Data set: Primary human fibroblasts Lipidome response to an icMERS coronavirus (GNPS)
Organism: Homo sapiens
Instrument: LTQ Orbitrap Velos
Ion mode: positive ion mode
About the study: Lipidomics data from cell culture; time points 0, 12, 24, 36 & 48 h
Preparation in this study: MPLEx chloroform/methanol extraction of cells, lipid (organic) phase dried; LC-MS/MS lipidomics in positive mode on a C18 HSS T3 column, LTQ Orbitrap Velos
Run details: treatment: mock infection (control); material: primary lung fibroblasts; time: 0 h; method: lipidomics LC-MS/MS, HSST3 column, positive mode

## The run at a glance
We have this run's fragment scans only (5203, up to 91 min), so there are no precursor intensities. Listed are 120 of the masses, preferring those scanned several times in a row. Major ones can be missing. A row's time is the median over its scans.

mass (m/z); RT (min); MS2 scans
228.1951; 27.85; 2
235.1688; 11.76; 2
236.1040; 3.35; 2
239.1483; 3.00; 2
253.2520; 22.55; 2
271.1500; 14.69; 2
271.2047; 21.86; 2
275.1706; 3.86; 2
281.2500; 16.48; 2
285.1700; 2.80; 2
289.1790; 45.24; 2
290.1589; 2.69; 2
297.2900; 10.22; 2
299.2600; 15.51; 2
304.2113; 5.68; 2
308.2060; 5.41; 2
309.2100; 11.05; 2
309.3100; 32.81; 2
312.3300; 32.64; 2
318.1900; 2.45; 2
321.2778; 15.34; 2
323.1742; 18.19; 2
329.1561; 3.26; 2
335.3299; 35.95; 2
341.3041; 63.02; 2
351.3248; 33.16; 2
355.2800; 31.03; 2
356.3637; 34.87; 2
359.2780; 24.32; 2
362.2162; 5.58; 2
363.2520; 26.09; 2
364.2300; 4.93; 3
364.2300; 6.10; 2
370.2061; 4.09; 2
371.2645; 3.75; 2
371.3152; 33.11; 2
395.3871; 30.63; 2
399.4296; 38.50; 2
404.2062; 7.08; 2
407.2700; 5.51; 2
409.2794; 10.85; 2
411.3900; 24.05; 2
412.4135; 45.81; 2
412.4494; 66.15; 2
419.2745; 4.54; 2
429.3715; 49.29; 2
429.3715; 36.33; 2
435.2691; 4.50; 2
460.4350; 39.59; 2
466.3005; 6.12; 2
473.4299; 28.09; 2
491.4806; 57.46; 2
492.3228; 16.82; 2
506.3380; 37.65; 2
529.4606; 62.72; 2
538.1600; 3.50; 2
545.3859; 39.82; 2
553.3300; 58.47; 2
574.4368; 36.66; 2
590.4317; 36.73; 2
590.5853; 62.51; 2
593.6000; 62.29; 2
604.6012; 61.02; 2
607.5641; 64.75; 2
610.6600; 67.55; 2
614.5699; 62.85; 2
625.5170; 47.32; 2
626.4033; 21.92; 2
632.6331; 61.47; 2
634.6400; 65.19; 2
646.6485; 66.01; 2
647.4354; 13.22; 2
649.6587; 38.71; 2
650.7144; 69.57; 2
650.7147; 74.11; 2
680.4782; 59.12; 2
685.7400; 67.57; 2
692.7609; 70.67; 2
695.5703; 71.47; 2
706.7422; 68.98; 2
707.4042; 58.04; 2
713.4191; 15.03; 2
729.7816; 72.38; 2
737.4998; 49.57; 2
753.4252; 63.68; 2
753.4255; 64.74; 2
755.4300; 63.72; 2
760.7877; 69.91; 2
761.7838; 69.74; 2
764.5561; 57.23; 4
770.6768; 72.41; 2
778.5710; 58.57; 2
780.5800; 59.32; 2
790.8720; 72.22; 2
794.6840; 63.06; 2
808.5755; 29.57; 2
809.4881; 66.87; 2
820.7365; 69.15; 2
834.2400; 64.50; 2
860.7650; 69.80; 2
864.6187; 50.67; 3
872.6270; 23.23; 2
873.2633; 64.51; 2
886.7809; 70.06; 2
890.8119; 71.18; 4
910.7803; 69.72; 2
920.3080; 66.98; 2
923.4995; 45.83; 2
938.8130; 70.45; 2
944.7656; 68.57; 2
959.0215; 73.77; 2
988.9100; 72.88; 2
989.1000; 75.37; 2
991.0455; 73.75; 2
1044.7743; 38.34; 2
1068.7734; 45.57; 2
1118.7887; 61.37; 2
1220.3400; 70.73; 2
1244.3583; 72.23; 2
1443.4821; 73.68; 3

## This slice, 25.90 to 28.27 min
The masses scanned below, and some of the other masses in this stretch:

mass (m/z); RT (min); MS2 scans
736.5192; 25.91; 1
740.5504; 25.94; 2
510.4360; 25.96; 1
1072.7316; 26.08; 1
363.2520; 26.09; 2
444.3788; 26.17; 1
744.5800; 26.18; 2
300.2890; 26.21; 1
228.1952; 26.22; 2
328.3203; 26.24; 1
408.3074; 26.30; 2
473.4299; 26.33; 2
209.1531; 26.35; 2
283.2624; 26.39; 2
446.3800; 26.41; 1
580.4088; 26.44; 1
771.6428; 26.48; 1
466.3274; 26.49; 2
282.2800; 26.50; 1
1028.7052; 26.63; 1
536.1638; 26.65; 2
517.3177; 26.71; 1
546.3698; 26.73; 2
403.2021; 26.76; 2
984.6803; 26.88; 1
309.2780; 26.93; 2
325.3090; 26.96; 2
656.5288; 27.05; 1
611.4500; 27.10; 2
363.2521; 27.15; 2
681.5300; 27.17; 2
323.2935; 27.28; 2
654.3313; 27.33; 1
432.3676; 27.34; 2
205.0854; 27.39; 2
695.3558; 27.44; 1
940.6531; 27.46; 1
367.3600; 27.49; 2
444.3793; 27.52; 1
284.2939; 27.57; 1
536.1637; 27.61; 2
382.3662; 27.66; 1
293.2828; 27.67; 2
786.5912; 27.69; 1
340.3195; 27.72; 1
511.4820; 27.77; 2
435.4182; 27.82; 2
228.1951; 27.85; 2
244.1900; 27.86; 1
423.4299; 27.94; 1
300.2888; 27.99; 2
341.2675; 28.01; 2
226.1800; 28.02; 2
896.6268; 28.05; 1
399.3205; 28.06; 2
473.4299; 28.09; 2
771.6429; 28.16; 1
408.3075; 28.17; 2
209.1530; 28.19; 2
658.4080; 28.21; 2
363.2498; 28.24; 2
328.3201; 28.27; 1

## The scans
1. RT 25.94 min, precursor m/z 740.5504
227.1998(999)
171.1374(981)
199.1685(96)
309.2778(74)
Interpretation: Tentatively CCCCCCCCCCCC(=O)OCCOCCOCCOCCOCCOCCOCCOCCOCCOC(=O)CCCCCCC or a related isomer (C38H74O12, [M+NH4]+). Likely class: Glycerolipids.
Fragment ions: 171.1374 = C10H19O2+; 199.1685 = C12H23O2+; 227.1998 = C14H27O2+; 309.2778 = C20H37O2+
Chance of each structure for C38H74O12 [M+NH4]+: 42% CCCCCCCCCCCC(=O)OCCOCCOCCOCCOCCOCCOCCOCCOCCOC(=O)CCCCCCC; 6% CCCCCCCCCCCC(=O)OCCOCCOCCOCCOCCOCCOCCOCCOCCOC(=O)C(CC)CCCC; 52% something else

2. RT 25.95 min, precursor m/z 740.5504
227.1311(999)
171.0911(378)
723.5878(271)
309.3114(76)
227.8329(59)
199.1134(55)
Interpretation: Ion formula C38H78NO12+; adduct and structure open. A better scan would help confirm this.
Fragment ions: 227.1311 = C15H17NO+•

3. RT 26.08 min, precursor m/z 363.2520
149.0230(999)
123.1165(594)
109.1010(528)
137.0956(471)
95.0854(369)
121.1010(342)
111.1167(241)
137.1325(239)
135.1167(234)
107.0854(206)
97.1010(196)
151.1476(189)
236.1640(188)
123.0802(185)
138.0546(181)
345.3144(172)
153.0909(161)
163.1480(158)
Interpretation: Ion C22H35O4+, likely [M+H]+ of C22H34O4; structure open.
Fragment ions: 95.0854 = C7H11+; 97.1010 = C7H13+; 107.0854 = C8H11+; 109.1010 = C8H13+; 111.1167 = C8H15+; 121.1010 = C9H13+; 123.0802 = C8H11O+; 123.1165 = C9H15+; 135.1167 = C10H15+; 137.0956 = C9H13O+; 137.1325 = C10H17+; 149.0230 = C8H5O3+; 151.1476 = C11H19+; 153.0909 = C9H13O2+; 163.1480 = C12H19+

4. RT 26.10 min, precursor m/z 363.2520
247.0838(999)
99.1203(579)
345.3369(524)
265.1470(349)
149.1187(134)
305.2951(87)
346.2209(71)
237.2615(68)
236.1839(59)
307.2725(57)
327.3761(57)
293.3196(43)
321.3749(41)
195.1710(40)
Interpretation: Ion formula C22H35O4+; adduct and structure open. A better scan would help confirm this. Some main peaks are unassigned, so the spectrum may be mixed.

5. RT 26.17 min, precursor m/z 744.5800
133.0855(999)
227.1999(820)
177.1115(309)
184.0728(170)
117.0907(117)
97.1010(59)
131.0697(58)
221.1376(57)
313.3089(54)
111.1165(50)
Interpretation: Tentatively CCCCCCCCCCCCCCCCOCCOCCOCCOCCOCCOCCOCCOCCOCCOCCOCCO or a related isomer (C38H78O12, [M+NH4]+). Likely class: Organooxygen compounds.
Fragment ions: 97.1010 = C7H13+; 111.1165 = C8H15+; 117.0907 = C6H13O2+; 131.0697 = C6H11O3+; 133.0855 = C6H13O3+; 177.1115 = C8H17O4+; 221.1376 = C10H21O5+; 227.1999 = C14H27O2+; 313.3089 = C20H41O2+
Chance of each structure for C38H78O12 [M+NH4]+: 47% CCCCCCCCCCCCCCCCOCCOCCOCCOCCOCCOCCOCCOCCOCCOCCOCCO; 53% something else

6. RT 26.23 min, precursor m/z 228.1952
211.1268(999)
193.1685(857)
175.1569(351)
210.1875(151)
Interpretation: Best ion formula, uncertain: C13H26NO2+. Some main peaks are unassigned, so the spectrum may be mixed.

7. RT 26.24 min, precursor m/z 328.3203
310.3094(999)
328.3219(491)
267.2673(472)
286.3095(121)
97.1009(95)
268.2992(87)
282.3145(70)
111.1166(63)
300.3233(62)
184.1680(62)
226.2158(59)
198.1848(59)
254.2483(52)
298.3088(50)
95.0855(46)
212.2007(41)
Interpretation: Tentatively NAE 18:0, CCCCCCCCCCCCCCCCCC(=O)NCCO or a related isomer (C20H41NO2, [M+H]+).
Fragment ions: 95.0855 = C7H11+; 97.1009 = C7H13+; 111.1166 = C8H15+; 198.1848 = C12H24NO+; 212.2007 = C13H26NO+; 226.2158 = C14H28NO+; 254.2483 = C16H32NO+ (C4H10O lost); 267.2673 = C18H35O+ (C2H7NO lost); 268.2992 = C18H38N+ (C2H4O2 lost); 282.3145 = C19H40N+ (CH2O2 lost); 286.3095 = C18H40NO+ (C2H2O lost); 298.3088 = C19H40NO+ (CH2O lost); 310.3094 = C20H40NO+ (H2O lost); 328.3219 = precursor
Chance of each structure for C20H41NO2 [M+H]+: 17% NAE 18:0, CCCCCCCCCCCCCCCCCC(=O)NCCO; 7% N-(hydroxymethyl)-N-methyloctadecanamide, CCCCCCCCCCCCCCCCCC(=O)N(C)CO; 76% something else

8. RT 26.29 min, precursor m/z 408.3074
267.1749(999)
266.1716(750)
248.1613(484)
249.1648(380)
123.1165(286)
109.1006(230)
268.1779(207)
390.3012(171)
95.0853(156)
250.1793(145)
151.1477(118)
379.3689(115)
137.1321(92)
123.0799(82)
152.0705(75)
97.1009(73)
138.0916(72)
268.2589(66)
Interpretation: By mass alone: 152.0705 C8H10NO2+, 151.1477 C11H19+, 138.0916 C8H12NO+, 137.1321 C10H17+, 123.1165 C9H15+, 109.1006 C8H13+, 97.1009 C7H13+, 95.0853 C7H11+.

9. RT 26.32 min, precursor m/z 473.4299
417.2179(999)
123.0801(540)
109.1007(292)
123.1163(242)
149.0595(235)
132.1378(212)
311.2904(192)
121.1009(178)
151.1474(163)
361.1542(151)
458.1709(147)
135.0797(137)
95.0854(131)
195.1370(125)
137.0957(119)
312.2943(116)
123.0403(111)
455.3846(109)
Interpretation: By mass alone: 151.1474 C11H19+, 132.1378 C7H18NO+, 123.1163 C9H15+, 121.1009 C9H13+, 109.1007 C8H13+, 95.0854 C7H11+.

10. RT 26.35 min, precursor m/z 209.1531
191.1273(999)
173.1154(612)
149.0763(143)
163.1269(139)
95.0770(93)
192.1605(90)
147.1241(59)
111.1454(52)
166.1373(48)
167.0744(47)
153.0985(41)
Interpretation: Ion formula C13H21O2+; adduct and structure open. A better scan would help confirm this. Some main peaks are unassigned, so the spectrum may be mixed.

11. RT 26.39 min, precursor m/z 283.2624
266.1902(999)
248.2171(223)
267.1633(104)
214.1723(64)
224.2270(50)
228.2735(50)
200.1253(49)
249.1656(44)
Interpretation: Best ion formula, uncertain: C18H35O2+. Some main peaks are unassigned, so the spectrum may be mixed.

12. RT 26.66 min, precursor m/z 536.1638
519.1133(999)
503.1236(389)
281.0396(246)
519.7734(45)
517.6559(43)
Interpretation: Likely siloxane background ion. A better scan would help confirm this.

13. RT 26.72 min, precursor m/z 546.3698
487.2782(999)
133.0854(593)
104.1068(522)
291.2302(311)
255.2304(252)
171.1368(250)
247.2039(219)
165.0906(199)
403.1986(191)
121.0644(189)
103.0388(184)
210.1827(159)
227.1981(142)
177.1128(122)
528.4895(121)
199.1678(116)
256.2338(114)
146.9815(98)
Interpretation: By mass alone: 104.1068 C5H14NO+, 103.0388 C4H7O3+.

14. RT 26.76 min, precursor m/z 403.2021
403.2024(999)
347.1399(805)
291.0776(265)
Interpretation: Best ion formula, uncertain: C23H32O4P+.
Fragment ions: 291.0776 = C15H16O4P+; 347.1399 = C19H24O4P+ (C4H8 lost); 403.2024 = precursor
Chance of each structure for C23H31O4P [M+H]+: 46% Cc1cc2c(c(C(C)(C)C)c1)OP(=O)(O)Oc1c(cc(C)cc1C(C)(C)C)C2; 54% something else

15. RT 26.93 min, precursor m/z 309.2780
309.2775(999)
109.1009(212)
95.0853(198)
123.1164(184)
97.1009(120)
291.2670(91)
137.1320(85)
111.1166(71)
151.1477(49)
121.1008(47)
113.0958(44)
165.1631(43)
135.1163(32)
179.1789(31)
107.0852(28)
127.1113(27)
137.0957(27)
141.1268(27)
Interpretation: Best ion formula, uncertain: C20H37O2+. A better scan would help confirm this.
Fragment ions: 95.0853 = C7H11+; 97.1009 = C7H13+; 107.0852 = C8H11+; 109.1009 = C8H13+; 111.1166 = C8H15+; 113.0958 = C7H13O+; 121.1008 = C9H13+; 123.1164 = C9H15+; 127.1113 = C8H15O+; 135.1163 = C10H15+; 137.0957 = C9H13O+; 137.1320 = C10H17+; 141.1268 = C9H17O+; 151.1477 = C11H19+; 165.1631 = C12H21+; 179.1789 = C13H23+; 291.2670 = C20H35O+ (H2O lost); 309.2775 = precursor

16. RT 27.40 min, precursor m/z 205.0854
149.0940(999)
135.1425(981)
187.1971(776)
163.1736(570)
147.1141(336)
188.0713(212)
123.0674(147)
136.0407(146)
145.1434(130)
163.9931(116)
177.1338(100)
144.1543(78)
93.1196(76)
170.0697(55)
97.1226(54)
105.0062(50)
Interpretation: Ion formula C12H13O3+; adduct and structure open. A better scan would help confirm this. Some main peaks are unassigned, so the spectrum may be mixed.

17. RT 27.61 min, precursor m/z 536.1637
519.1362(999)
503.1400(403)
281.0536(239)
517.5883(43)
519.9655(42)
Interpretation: Likely siloxane background ion. A better scan would help confirm this.

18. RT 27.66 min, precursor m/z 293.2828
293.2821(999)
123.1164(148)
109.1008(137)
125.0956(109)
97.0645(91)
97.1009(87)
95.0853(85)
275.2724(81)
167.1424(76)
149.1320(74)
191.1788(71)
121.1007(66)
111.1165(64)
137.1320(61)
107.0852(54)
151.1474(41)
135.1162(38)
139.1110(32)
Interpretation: Ion formula C20H37O+; adduct and structure open.
Fragment ions: 95.0853 = C7H11+; 97.0645 = C6H9O+; 97.1009 = C7H13+; 107.0852 = C8H11+; 109.1008 = C8H13+; 111.1165 = C8H15+; 121.1007 = C9H13+; 123.1164 = C9H15+; 125.0956 = C8H13O+; 135.1162 = C10H15+; 137.1320 = C10H17+; 139.1110 = C9H15O+; 149.1320 = C11H17+; 151.1474 = C11H19+; 167.1424 = C11H19O+; 191.1788 = C14H23+; 275.2724 = C20H35+ (H2O lost); 293.2821 = precursor

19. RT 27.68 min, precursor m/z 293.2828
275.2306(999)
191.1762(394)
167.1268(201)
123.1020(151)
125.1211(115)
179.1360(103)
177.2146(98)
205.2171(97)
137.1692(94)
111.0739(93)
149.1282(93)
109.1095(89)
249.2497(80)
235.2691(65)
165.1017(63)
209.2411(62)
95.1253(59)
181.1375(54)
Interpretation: Ion formula C20H37O+; adduct and structure open. A better scan would help confirm this. Some main peaks are unassigned, so the spectrum may be mixed.

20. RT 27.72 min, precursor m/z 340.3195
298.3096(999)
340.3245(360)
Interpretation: Ion formula C21H42NO2+; adduct and structure open.
Fragment ions: 298.3096 = C19H40NO+ (C2H2O lost)

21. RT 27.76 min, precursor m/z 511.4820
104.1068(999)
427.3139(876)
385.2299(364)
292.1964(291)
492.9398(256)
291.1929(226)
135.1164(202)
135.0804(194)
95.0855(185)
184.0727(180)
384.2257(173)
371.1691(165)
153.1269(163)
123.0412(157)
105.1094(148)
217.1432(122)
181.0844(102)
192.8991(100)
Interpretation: By mass alone: 135.1164 C10H15+, 135.0804 C9H11O+, 104.1068 C5H14NO+, 95.0855 C7H11+.

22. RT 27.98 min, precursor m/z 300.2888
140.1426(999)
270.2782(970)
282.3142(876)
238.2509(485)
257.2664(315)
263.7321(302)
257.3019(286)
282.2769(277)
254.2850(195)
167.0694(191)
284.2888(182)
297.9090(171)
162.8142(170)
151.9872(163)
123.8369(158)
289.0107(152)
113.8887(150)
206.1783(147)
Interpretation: Ion formula C18H38NO2+; adduct and structure open. A better scan would help confirm this.

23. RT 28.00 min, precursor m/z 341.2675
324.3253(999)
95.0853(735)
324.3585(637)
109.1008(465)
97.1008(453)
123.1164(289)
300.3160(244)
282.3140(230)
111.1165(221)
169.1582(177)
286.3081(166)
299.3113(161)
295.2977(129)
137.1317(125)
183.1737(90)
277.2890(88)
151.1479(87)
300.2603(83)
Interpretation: Best ion formula, uncertain: C20H37O4+. This ion alone may not settle the call.

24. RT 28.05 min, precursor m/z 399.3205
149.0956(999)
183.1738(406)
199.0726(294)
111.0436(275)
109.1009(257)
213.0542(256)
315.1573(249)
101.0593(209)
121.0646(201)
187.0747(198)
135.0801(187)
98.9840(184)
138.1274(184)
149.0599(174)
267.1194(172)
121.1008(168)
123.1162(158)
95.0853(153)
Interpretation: Ranked ion formulas (unconfirmed): C22H43N2O4+, score 0.41. By mass alone: 138.1274 C9H16N+, 123.1162 C9H15+, 121.1008 C9H13+, 121.0646 C8H9O+, 109.1009 C8H13+, 95.0853 C7H11+.

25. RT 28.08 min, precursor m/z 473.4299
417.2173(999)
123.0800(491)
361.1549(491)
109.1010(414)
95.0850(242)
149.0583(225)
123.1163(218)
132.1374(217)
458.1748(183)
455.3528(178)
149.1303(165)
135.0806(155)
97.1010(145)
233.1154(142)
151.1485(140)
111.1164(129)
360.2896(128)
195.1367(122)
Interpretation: By mass alone: 151.1485 C11H19+, 135.0806 C9H11O+, 132.1374 C7H18NO+, 123.1163 C9H15+, 111.1164 C8H15+, 109.1010 C8H13+, 97.1010 C7H13+, 95.0850 C7H11+.

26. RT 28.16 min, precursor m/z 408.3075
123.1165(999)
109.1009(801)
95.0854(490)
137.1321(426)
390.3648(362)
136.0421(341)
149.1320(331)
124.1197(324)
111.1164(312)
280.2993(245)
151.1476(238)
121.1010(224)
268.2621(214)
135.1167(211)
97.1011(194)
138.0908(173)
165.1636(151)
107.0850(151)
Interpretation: Ranked ion formulas (unconfirmed): C24H42NO4+, score 0.34. By mass alone: 165.1636 C12H21+, 151.1476 C11H19+, 149.1320 C11H17+, 137.1321 C10H17+, 135.1167 C10H15+, 123.1165 C9H15+, 121.1010 C9H13+, 111.1164 C8H15+, 109.1009 C8H13+, 107.0850 C8H11+, 97.1011 C7H13+, 95.0854 C7H11+.

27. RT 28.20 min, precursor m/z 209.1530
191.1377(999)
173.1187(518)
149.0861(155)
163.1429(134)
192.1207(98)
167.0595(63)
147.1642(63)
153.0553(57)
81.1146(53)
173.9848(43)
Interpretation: Ion C13H21O2+, likely [M+H]+ of C13H20O2; structure open. Some main peaks are unassigned, so the spectrum may be mixed.

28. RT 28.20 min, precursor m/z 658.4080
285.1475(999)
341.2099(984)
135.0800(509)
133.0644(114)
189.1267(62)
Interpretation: Ion C41H56NO6+, likely [M+NH4]+ of C41H52O6; structure open. Likely class: Benzene and substituted derivatives.
Fragment ions: 133.0644 = C9H9O+; 135.0800 = C9H11O+; 189.1267 = C13H17O+; 285.1475 = C18H21O3+; 341.2099 = C22H29O3+
Chance of each structure for C41H52O6 [M+NH4]+: 22% CC(C)(C)c1ccc(OCC(O)COc2ccc(C(C)(C)c3ccc(OCC(O)COc4ccc(C(C)(C)C)cc4)cc3)cc2)cc1 (in silico); 78% something else

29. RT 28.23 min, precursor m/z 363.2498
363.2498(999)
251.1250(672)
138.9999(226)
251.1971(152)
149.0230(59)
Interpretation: Likely Bis(2-ethylhexyl), CCCCC(CC)COC(=O)C=CC(=O)OCC(CC)CCCC or a close isomer (C20H36O4, [M+Na]+). Likely class: Fatty Acyls.
Fragment ions: 138.9999 = C4H4NaO4+; 251.1250 = C12H20NaO4+; 251.1971 = C14H28NaO2+; 363.2498 = precursor
Chance of each structure for C20H36O4 [M+Na]+: 48% Bis(2-ethylhexyl), CCCCC(CC)COC(=O)C=CC(=O)OCC(CC)CCCC; 7% 2-Butenedioic acid (2Z)-, dioctyl ester, CCCCCCCCOC(=O)C=CC(=O)OCCCCCCCC; 3% bis(6-methylheptyl) (Z)-but-2-enedioate, CC(C)CCCCCOC(=O)C=CC(=O)OCCCCCC(C)C; 42% something else

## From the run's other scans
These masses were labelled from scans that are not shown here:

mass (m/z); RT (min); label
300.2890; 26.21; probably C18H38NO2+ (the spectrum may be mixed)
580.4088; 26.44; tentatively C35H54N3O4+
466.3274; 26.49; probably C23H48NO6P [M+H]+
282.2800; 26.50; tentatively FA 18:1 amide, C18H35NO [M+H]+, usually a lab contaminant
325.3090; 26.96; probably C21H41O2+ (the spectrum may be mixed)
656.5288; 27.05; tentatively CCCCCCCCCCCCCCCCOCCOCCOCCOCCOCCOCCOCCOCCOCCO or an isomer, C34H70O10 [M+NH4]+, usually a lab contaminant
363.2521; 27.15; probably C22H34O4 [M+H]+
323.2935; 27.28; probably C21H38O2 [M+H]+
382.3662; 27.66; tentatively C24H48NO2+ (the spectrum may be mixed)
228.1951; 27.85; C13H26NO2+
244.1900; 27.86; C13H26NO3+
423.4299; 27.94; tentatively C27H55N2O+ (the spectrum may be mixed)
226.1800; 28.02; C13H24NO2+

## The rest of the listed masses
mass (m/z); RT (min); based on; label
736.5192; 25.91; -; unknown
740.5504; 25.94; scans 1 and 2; tentatively CCCCCCCCCCCC(=O)OCCOCCOCCOCCOCCOCCOCCOCCOCCOC(=O)CCCCCCC or an isomer, C38H74O12 [M+NH4]+, usually a lab contaminant
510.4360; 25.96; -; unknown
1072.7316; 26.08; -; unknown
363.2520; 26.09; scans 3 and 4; probably C22H34O4 [M+H]+
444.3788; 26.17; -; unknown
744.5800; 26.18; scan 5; tentatively CCCCCCCCCCCCCCCCOCCOCCOCCOCCOCCOCCOCCOCCOCCOCCOCCO or an isomer, C38H78O12 [M+NH4]+, usually a lab contaminant
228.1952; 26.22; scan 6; tentatively C13H26NO2+ (the spectrum may be mixed)
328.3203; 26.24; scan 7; tentatively NAE 18:0 or an isomer, C20H41NO2 [M+H]+
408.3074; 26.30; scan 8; unknown
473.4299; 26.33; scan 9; unknown
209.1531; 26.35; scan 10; probably C13H21O2+ (the spectrum may be mixed)
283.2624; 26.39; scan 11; tentatively C18H35O2+ (the spectrum may be mixed)
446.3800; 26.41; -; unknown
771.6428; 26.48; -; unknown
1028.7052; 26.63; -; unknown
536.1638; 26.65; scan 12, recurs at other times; probably a siloxane background ion (perhaps background, or a peak's tail)
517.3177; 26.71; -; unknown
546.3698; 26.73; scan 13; unknown
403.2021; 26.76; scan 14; tentatively C23H32O4P+
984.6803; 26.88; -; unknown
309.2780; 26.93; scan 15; tentatively C20H37O2+
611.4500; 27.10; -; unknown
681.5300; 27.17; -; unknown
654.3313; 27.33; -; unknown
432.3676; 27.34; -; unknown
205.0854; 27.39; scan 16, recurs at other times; probably C12H13O3+ (the spectrum may be mixed) (perhaps background, or a peak's tail)
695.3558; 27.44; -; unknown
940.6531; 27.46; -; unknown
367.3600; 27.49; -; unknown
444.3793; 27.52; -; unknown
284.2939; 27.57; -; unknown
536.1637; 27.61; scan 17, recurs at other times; probably a siloxane background ion (perhaps background, or a peak's tail)
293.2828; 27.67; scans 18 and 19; C20H37O+
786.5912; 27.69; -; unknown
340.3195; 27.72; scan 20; C21H42NO2+
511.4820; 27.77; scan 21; unknown
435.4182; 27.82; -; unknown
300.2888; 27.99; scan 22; probably C18H38NO2+
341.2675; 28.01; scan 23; tentatively C20H37O4+
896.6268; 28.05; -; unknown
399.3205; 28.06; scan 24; unknown
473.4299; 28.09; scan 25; unknown
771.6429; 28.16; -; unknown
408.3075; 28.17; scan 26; unknown
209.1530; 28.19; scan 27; probably C13H20O2 [M+H]+ (the spectrum may be mixed)
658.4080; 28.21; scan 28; probably C41H52O6 [M+NH4]+
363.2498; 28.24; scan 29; likely Bis(2-ethylhexyl) or an isomer, C20H36O4 [M+Na]+, usually a lab contaminant
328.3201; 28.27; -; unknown